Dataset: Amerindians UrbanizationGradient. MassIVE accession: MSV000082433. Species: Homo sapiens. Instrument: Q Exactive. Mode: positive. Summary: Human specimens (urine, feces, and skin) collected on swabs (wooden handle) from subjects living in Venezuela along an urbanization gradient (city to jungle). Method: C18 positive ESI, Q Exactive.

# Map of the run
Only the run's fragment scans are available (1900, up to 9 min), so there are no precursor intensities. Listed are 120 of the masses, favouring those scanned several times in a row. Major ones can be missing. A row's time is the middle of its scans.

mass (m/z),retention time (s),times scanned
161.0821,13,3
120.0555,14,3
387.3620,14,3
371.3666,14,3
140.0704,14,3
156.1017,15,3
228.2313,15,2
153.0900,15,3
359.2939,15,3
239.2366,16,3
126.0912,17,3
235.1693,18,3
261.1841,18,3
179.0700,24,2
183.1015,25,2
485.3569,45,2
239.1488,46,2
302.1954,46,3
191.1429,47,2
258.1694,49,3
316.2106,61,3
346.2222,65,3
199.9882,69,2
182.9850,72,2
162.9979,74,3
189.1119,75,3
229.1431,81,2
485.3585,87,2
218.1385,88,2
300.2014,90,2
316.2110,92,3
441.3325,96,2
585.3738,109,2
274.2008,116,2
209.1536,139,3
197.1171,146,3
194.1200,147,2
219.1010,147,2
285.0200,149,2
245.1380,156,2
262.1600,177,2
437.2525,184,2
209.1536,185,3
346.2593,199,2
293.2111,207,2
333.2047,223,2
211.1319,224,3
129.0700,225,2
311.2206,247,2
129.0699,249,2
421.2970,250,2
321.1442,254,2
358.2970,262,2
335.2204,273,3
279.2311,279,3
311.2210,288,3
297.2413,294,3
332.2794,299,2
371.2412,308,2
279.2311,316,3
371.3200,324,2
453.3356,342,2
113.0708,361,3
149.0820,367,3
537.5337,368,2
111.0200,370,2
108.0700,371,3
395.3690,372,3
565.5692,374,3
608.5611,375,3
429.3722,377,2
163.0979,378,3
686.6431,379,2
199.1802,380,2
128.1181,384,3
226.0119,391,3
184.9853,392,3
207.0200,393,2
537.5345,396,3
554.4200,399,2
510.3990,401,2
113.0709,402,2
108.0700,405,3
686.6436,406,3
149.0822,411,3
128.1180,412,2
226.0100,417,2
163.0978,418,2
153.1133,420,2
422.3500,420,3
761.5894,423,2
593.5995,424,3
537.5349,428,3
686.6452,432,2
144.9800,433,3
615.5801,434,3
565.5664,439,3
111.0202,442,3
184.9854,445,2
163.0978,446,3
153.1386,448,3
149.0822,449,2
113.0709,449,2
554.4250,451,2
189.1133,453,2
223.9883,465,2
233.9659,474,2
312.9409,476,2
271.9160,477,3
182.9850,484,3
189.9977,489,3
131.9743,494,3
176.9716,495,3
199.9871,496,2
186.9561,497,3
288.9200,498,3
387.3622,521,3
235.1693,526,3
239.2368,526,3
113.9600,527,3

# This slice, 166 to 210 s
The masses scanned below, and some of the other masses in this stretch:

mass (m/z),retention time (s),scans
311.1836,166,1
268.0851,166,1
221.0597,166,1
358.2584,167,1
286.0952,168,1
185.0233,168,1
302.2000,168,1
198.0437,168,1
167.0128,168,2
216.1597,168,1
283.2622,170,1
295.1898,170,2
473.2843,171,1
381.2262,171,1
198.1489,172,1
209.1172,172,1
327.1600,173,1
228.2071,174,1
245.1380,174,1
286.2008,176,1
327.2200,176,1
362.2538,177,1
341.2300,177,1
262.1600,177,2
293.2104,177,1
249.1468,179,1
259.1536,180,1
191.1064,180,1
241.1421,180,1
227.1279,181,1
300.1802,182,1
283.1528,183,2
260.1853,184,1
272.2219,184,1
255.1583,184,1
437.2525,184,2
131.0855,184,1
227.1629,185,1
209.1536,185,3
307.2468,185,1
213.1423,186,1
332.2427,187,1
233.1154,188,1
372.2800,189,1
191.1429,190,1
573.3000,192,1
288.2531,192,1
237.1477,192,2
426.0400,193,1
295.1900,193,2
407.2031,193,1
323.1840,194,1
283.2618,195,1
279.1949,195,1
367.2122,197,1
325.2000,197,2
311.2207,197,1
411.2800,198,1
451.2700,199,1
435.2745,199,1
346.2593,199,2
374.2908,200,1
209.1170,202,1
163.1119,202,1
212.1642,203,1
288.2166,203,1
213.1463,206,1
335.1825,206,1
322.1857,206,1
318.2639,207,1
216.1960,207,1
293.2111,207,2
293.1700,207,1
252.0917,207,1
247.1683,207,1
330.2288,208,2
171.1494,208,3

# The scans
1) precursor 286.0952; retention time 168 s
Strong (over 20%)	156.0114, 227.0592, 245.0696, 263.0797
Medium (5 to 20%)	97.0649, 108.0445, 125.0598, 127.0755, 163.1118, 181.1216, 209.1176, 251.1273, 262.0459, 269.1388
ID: Formula: undetermined. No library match.

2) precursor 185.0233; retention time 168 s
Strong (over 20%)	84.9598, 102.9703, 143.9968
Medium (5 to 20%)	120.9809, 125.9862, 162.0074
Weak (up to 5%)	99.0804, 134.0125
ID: Reads as calcium adduct ion (CaC5H9N2O3+). Confidence 0.93.

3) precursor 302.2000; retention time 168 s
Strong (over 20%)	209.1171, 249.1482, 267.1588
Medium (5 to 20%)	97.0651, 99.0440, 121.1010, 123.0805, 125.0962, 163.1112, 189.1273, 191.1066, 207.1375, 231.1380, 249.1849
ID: Formula: undetermined. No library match.

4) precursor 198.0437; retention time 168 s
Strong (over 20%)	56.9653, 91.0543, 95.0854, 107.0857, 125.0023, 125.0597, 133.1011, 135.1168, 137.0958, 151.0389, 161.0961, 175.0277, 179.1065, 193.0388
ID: Low-mass fragments fit 91.0543 C7H7+. Commonly read as 91.0543 (benzyl or tropylium), though other structures fit. Formula: undetermined. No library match.

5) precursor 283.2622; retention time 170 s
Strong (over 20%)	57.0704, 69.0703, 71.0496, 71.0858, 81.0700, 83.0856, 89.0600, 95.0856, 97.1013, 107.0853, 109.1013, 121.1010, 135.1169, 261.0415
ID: The ion is C18H35O2+. Confidence 1.00.
Peak formulas, by exact mass:
- 57.0704 = C4H9+
- 69.0703 = C5H9+
- 71.0496 = C4H7O+
- 71.0858 = C5H11+
- 81.0700 = C6H9+
- 83.0856 = C6H11+
- 95.0856 = C7H11+
- 97.1013 = C7H13+
- 107.0853 = C8H11+
- 109.1013 = C8H13+
- 135.1169 = C10H15+

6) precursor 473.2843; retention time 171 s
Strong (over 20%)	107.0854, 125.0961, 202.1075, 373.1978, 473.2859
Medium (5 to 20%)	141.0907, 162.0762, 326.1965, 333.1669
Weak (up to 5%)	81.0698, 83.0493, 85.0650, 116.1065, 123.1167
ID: Low-mass fragments fit 123.1167 C9H15+, 107.0854 C8H11+, 81.0698 C6H9+. Ranked ion formulas (unconfirmed): C23H41N2O8+, score 0.12. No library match.

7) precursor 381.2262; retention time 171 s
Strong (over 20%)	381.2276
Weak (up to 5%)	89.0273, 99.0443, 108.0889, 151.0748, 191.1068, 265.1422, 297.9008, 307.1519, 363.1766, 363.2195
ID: Tentative composition C21H33O6+. This scan alone may not settle the call.

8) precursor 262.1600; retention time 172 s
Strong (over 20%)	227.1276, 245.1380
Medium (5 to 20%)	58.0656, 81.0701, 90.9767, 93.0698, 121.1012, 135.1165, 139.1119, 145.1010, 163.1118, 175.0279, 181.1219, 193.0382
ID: Low-mass fragments fit 81.0701 C6H9+, 58.0656 C3H8N+. Formula: undetermined. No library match.

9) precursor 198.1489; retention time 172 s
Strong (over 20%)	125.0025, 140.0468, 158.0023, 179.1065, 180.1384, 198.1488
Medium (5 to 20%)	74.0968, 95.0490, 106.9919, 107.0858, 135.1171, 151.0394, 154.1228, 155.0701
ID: The ion is C11H20NO2+. Confidence 0.99.
Peak formulas, by exact mass:
- 74.0968 = C4H12N+
- 95.0490 = C6H7O+
- 107.0858 = C8H11+ (loss of C3H9NO2)
- 135.1171 = C10H15+ (loss of CH5NO2)
- 154.1228 = C9H16NO+ (loss of C2H4O)
- 180.1384 = C11H18NO+ (loss of H2O)
- 198.1488 = C11H20NO2+ precursor

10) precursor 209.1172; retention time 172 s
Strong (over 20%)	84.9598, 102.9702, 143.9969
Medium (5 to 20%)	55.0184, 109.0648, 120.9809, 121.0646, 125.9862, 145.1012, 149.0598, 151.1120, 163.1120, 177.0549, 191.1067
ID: The ion is C12H17O3+. This scan alone may not settle the call. Some main peaks are unassigned, so the spectrum may be mixed.

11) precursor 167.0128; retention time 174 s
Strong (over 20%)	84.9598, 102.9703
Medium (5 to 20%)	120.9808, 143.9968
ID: Reads as calcium adduct ion (CaC5H7N2O2+). Confidence 0.89.

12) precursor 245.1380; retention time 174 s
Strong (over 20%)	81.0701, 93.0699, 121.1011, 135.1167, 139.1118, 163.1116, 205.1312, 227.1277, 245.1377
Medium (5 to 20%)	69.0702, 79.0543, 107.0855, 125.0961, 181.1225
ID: Likely formula C12H20O5 ([M+H]+, ion C12H21O5+). Confidence 0.85.
Peak formulas, by exact mass:
- 69.0702 = C5H9+
- 79.0543 = C6H7+
- 81.0701 = C6H9+
- 93.0699 = C7H9+
- 107.0855 = C8H11+
- 125.0961 = C8H13O+
- 135.1167 = C10H15+
- 139.1118 = C9H15O+
- 163.1116 = C11H15O+
- 181.1225 = C11H17O2+ (loss of CH2O2 + H2O)
- 227.1277 = C12H19O4+ (loss of H2O)
- 245.1377 = C12H21O5+ precursor

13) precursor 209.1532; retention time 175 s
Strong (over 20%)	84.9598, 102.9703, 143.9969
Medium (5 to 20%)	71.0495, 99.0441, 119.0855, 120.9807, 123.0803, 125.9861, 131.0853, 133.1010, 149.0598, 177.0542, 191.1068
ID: Likely formula C13H20O2 ([M+H]+, ion C13H21O2+). Some main peaks are unassigned, so the spectrum may be mixed.

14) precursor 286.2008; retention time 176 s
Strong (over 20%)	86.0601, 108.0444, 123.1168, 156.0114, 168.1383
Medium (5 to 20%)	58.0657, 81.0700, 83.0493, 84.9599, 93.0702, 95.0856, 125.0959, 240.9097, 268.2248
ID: Tentative composition C15H28NO4+. Confidence 0.77.
Peak formulas, by exact mass:
- 58.0657 = C3H8N+
- 81.0700 = C6H9+
- 83.0493 = C5H7O+
- 86.0601 = C4H8NO+
- 93.0702 = C7H9+
- 95.0856 = C7H11+
- 108.0444 = C6H6NO+
- 123.1168 = C9H15+
- 125.0959 = C8H13O+
- 168.1383 = C10H18NO+

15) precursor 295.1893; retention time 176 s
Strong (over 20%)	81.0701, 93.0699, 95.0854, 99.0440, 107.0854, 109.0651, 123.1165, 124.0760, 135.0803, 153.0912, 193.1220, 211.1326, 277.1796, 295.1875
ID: Mass differences fit H2O to 277.1796. Low-mass fragments fit 123.1165 C9H15+, 107.0854 C8H11+, 95.0854 C7H11+, 93.0699 C7H9+, 81.0701 C6H9+. Formula: undetermined. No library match.

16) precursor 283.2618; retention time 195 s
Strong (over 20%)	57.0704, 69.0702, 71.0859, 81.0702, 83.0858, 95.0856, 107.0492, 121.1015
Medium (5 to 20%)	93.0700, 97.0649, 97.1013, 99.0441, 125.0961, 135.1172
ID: Likely formula C18H34O2 ([M+H]+, ion C18H35O2+). Confidence 0.80.
Peak formulas, by exact mass:
- 57.0704 = C4H9+
- 69.0702 = C5H9+
- 71.0859 = C5H11+
- 81.0702 = C6H9+
- 83.0858 = C6H11+
- 93.0700 = C7H9+
- 95.0856 = C7H11+
- 97.0649 = C6H9O+
- 97.1013 = C7H13+
- 99.0441 = C5H7O2+
- 125.0961 = C8H13O+
- 135.1172 = C10H15+

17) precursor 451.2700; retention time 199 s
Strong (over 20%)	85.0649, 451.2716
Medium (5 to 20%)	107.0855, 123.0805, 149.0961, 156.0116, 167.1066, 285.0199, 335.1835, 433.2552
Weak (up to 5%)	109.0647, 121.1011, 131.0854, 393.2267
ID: Tentative composition C25H39O7+. This scan alone may not settle the call. Confidence 0.58.
Peak formulas, by exact mass:
- 85.0649 = C5H9O+
- 107.0855 = C8H11+
- 109.0647 = C7H9O+
- 123.0805 = C8H11O+
- 131.0854 = C10H11+
- 149.0961 = C10H13O+
- 167.1066 = C10H15O2+
- 335.1835 = C19H27O5+
- 393.2267 = C22H33O6+ (loss of C3H6O)
- 451.2716 = C25H39O7+ precursor

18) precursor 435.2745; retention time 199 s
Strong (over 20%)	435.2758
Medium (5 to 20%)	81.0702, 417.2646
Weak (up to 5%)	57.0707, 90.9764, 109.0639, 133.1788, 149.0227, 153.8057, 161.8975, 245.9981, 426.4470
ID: Tentative composition C25H39O6+. Confidence 0.51.
Possible structures for C25H38O6 [M+H]+ (probability):
- CCCCCCCCCCOC(=O)CCC1(C)OCC(COC(=O)c2ccccc2)O1: 12%
- not listed: 88%
Peak formulas, by exact mass:
- 57.0707 = C4H9+
- 81.0702 = C6H9+
- 109.0639 = C7H9O+
- 149.0227 = C8H5O3+
- 417.2646 = C25H37O5+ (loss of H2O)
- 435.2758 = C25H39O6+ precursor

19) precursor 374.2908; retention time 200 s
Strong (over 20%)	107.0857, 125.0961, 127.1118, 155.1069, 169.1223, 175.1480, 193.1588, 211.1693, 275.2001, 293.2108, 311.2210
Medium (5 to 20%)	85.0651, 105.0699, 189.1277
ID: Tentative composition C20H40NO5+. This scan alone may not settle the call. Confidence 0.52.
Peak formulas, by exact mass:
- 85.0651 = C5H9O+
- 105.0699 = C8H9+
- 107.0857 = C8H11+
- 125.0961 = C8H13O+
- 127.1118 = C8H15O+
- 155.1069 = C9H15O2+
- 169.1223 = C10H17O2+
- 175.1480 = C13H19+
- 189.1277 = C13H17O+
- 193.1588 = C13H21O+
- 211.1693 = C13H23O2+
- 275.2001 = C18H27O2+
- 293.2108 = C18H29O3+
- 311.2210 = C18H31O4+

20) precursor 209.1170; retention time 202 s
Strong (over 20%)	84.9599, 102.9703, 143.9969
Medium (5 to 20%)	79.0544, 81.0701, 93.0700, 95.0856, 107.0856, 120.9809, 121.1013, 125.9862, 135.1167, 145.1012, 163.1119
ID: Tentative composition C12H17O3+. Some main peaks are unassigned, so the spectrum may be mixed.

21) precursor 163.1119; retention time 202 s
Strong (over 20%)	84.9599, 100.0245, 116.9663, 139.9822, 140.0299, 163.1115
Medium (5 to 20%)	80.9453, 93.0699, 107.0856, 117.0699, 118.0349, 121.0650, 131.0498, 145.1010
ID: The ion is C11H15O+. Some main peaks are unassigned, so the spectrum may be mixed.

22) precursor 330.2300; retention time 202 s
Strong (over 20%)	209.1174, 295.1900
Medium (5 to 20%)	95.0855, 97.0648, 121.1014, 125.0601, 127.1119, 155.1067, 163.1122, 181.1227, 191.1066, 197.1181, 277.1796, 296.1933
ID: Likely formula C17H28O5 ([M+NH4]+, ion C17H32NO5+). Some main peaks are unassigned, so the spectrum may be mixed.

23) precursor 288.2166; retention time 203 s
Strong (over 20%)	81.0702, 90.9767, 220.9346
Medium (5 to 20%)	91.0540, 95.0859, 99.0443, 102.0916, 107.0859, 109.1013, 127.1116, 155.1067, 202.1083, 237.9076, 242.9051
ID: Tentative composition C15H30NO4+. Some main peaks are unassigned, so the spectrum may be mixed.

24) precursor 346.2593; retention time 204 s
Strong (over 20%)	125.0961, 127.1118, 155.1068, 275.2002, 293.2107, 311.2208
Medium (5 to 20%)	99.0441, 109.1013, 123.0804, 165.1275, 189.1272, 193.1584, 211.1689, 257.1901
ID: Likely formula C18H32O5 ([M+NH4]+, ion C18H36NO5+). Confidence 0.89.
Peak formulas, by exact mass:
- 99.0441 = C5H7O2+
- 109.1013 = C8H13+
- 123.0804 = C8H11O+
- 125.0961 = C8H13O+
- 127.1118 = C8H15O+
- 155.1068 = C9H15O2+
- 165.1275 = C11H17O+
- 189.1272 = C13H17O+
- 211.1689 = C13H23O2+
- 257.1901 = C18H25O+
- 275.2002 = C18H27O2+
- 293.2107 = C18H29O3+ (loss of 2 H2O + NH3)
- 311.2208 = C18H31O4+ (loss of H2O + NH3)

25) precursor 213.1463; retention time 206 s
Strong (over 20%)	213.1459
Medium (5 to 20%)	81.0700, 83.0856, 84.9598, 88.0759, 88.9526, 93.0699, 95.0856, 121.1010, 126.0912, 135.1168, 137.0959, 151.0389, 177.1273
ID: Tentative composition C10H22NaO3+. This ion alone may not settle the call.

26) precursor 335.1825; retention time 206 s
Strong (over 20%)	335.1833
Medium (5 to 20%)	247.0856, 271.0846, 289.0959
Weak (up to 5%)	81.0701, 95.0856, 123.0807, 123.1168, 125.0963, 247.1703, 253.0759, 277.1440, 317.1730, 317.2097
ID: Comes out with scan 22, and together they fit one molecule, C17H28O5, as [M+NH4]+ there and [M+Na]+ here. From this scan alone: Tentative composition C19H27O5+. This scan alone may not settle the call.

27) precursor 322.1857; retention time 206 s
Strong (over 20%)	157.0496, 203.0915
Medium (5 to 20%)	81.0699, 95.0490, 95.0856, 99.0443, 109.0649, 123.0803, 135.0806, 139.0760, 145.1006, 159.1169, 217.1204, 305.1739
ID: Likely formula C14H24O7 ([M+NH4]+, ion C14H28NO7+). Confidence 0.81.
Peak formulas, by exact mass:
- 81.0699 = C6H9+
- 95.0490 = C6H7O+
- 95.0856 = C7H11+
- 99.0443 = C5H7O2+
- 109.0649 = C7H9O+
- 123.0803 = C8H11O+
- 135.0806 = C9H11O+
- 139.0760 = C8H11O2+
- 145.1006 = C11H13+
- 157.0496 = C7H9O4+
- 159.1169 = C12H15+
- 203.0915 = C9H15O5+

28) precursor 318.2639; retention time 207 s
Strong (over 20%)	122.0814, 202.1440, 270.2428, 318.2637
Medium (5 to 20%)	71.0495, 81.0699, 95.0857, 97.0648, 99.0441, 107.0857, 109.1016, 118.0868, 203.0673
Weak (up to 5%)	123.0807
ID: Ranked ion formulas (unconfirmed): C17H36NO4+, score 0.63. If C17H36NO4+: peaks explained: 270.2428 C16H32NO2+, 202.1440 C10H20NO3+, 123.0807 C8H11O+, 109.1016 C8H13+, 107.0857 C8H11+, 99.0441 C5H7O2+, 97.0648 C6H9O+, 95.0857 C7H11+, 81.0699 C6H9+, 71.0495 C4H7O+. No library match.

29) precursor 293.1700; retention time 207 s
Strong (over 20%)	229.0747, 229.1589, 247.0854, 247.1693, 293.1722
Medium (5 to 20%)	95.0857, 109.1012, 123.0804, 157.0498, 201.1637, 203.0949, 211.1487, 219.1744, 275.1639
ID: Tentative composition C15H26NaO4+. This spectrum alone may not be enough to confirm it.

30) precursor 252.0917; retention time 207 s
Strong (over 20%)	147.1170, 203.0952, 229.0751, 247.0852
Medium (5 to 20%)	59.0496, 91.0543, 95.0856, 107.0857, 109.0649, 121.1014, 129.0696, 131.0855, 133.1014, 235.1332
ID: Low-mass fragments fit 147.1170 C11H15+, 133.1014 C10H13+, 131.0855 C10H11+, 107.0857 C8H11+, 95.0856 C7H11+, 91.0543 C7H7+, 59.0496 C3H7O+. Formula: undetermined. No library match.

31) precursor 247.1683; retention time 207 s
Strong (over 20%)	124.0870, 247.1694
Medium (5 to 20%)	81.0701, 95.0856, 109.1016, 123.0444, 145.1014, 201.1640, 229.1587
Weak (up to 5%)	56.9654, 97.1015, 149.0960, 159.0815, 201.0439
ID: The ion is C16H23O2+.

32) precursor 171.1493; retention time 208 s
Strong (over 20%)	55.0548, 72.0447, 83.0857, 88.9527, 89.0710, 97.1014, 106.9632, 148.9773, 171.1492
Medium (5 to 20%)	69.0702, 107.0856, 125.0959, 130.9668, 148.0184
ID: The ion is C9H19N2O+. Confidence 0.96.
Possible structures for C9H18N2O [M+H]+ (probability):
- 3-Cyclohexyl-1,1-dimethylurea, CN(C)C(=O)NC1CCCCC1: 36%
- not listed: 64%
Peak formulas, by exact mass:
- 55.0548 = C4H7+
- 69.0702 = C5H9+
- 72.0447 = C3H6NO+ (loss of C6H13N)
- 83.0857 = C6H11+ (loss of C3H8N2O)
- 89.0710 = C3H9N2O+ (loss of C6H10)
- 97.1014 = C7H13+ (loss of C2H6N2O)
- 107.0856 = C8H11+
- 125.0959 = C8H13O+ (loss of CH6N2)
- 171.1492 = C9H19N2O+ precursor

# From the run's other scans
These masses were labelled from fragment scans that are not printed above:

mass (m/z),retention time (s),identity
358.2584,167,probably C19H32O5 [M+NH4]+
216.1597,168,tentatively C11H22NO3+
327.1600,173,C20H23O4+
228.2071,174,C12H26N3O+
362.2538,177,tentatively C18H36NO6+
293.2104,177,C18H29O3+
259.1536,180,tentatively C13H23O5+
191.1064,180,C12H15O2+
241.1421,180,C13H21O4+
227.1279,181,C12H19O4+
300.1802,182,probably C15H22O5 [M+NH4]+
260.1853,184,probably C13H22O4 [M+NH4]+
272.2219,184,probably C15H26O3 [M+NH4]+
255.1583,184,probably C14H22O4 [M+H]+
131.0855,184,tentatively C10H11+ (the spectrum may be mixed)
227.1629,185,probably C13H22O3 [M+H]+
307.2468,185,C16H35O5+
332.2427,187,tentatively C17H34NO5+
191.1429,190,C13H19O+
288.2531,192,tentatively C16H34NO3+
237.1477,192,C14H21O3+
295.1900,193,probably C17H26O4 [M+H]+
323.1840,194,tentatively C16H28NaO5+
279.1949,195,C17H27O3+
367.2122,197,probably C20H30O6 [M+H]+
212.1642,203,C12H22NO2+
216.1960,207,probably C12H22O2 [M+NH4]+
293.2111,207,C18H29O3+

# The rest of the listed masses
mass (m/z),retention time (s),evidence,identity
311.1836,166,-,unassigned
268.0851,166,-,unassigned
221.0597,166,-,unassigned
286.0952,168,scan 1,unassigned
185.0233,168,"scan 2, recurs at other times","probably a calcium adduct ion (perhaps background, or a peak's tail)"
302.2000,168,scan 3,unassigned
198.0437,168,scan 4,unassigned
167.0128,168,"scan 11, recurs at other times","probably a calcium adduct ion (perhaps background, or a peak's tail)"
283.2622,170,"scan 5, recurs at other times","C18H35O2+ (perhaps background, or a peak's tail)"
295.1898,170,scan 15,unassigned
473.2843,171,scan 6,unassigned
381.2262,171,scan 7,tentatively C21H33O6+
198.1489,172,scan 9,C11H20NO2+
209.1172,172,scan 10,probably C12H17O3+ (the spectrum may be mixed)
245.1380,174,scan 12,probably C12H20O5 [M+H]+
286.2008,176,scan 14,tentatively C15H28NO4+
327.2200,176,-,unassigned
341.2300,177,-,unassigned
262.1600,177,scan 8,unassigned
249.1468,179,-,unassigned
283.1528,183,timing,probably [M+H]+ of the molecule that gives 300.1802 (C15H22O5)
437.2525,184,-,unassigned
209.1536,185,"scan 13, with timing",probably [M+H-H2O]+ of the molecule that gives 227.1629 (C13H22O3)
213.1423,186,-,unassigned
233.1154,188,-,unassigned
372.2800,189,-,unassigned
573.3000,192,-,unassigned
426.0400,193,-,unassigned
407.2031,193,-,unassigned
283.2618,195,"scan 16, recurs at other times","probably C18H34O2 [M+H]+ (perhaps background, or a peak's tail)"
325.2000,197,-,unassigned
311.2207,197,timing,probably [M+H-H2O]+ of the molecule that gives 346.2593 (C18H32O5)
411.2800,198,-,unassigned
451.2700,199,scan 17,tentatively C25H39O7+
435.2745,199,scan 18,tentatively C25H39O6+
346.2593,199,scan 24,probably C18H32O5 [M+NH4]+
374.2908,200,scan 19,tentatively C20H40NO5+
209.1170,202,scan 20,tentatively C12H17O3+ (the spectrum may be mixed)
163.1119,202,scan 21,probably C11H15O+ (the spectrum may be mixed)
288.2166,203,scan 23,tentatively C15H30NO4+ (the spectrum may be mixed)
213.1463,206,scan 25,tentatively C10H22NaO3+
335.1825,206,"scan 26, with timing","tentatively C19H27O5+, though it may just be [M+Na]+ of the molecule that gives 330.2288 (C17H28O5)"
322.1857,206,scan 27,probably C14H24O7 [M+NH4]+
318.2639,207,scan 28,unassigned
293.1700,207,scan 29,tentatively C15H26NaO4+
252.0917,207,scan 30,unassigned
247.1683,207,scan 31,probably C16H23O2+
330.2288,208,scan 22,probably C17H28O5 [M+NH4]+ (the spectrum may be mixed)
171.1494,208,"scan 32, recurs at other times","C9H19N2O+ (perhaps background, or a peak's tail)"

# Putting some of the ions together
- At 182 s, 2 masses probably come from one molecule, C15H22O5: 300.1802 [M+NH4]+ and 283.1528 [M+H]+.
- At 185 s, 2 masses probably come from one molecule, C13H22O3: 227.1629 [M+H]+ and 209.1536 [M+H-H2O]+.
- At 199 s, 2 masses probably come from one molecule, C18H32O5: 346.2593 [M+NH4]+ and 311.2207 [M+H-H2O]+.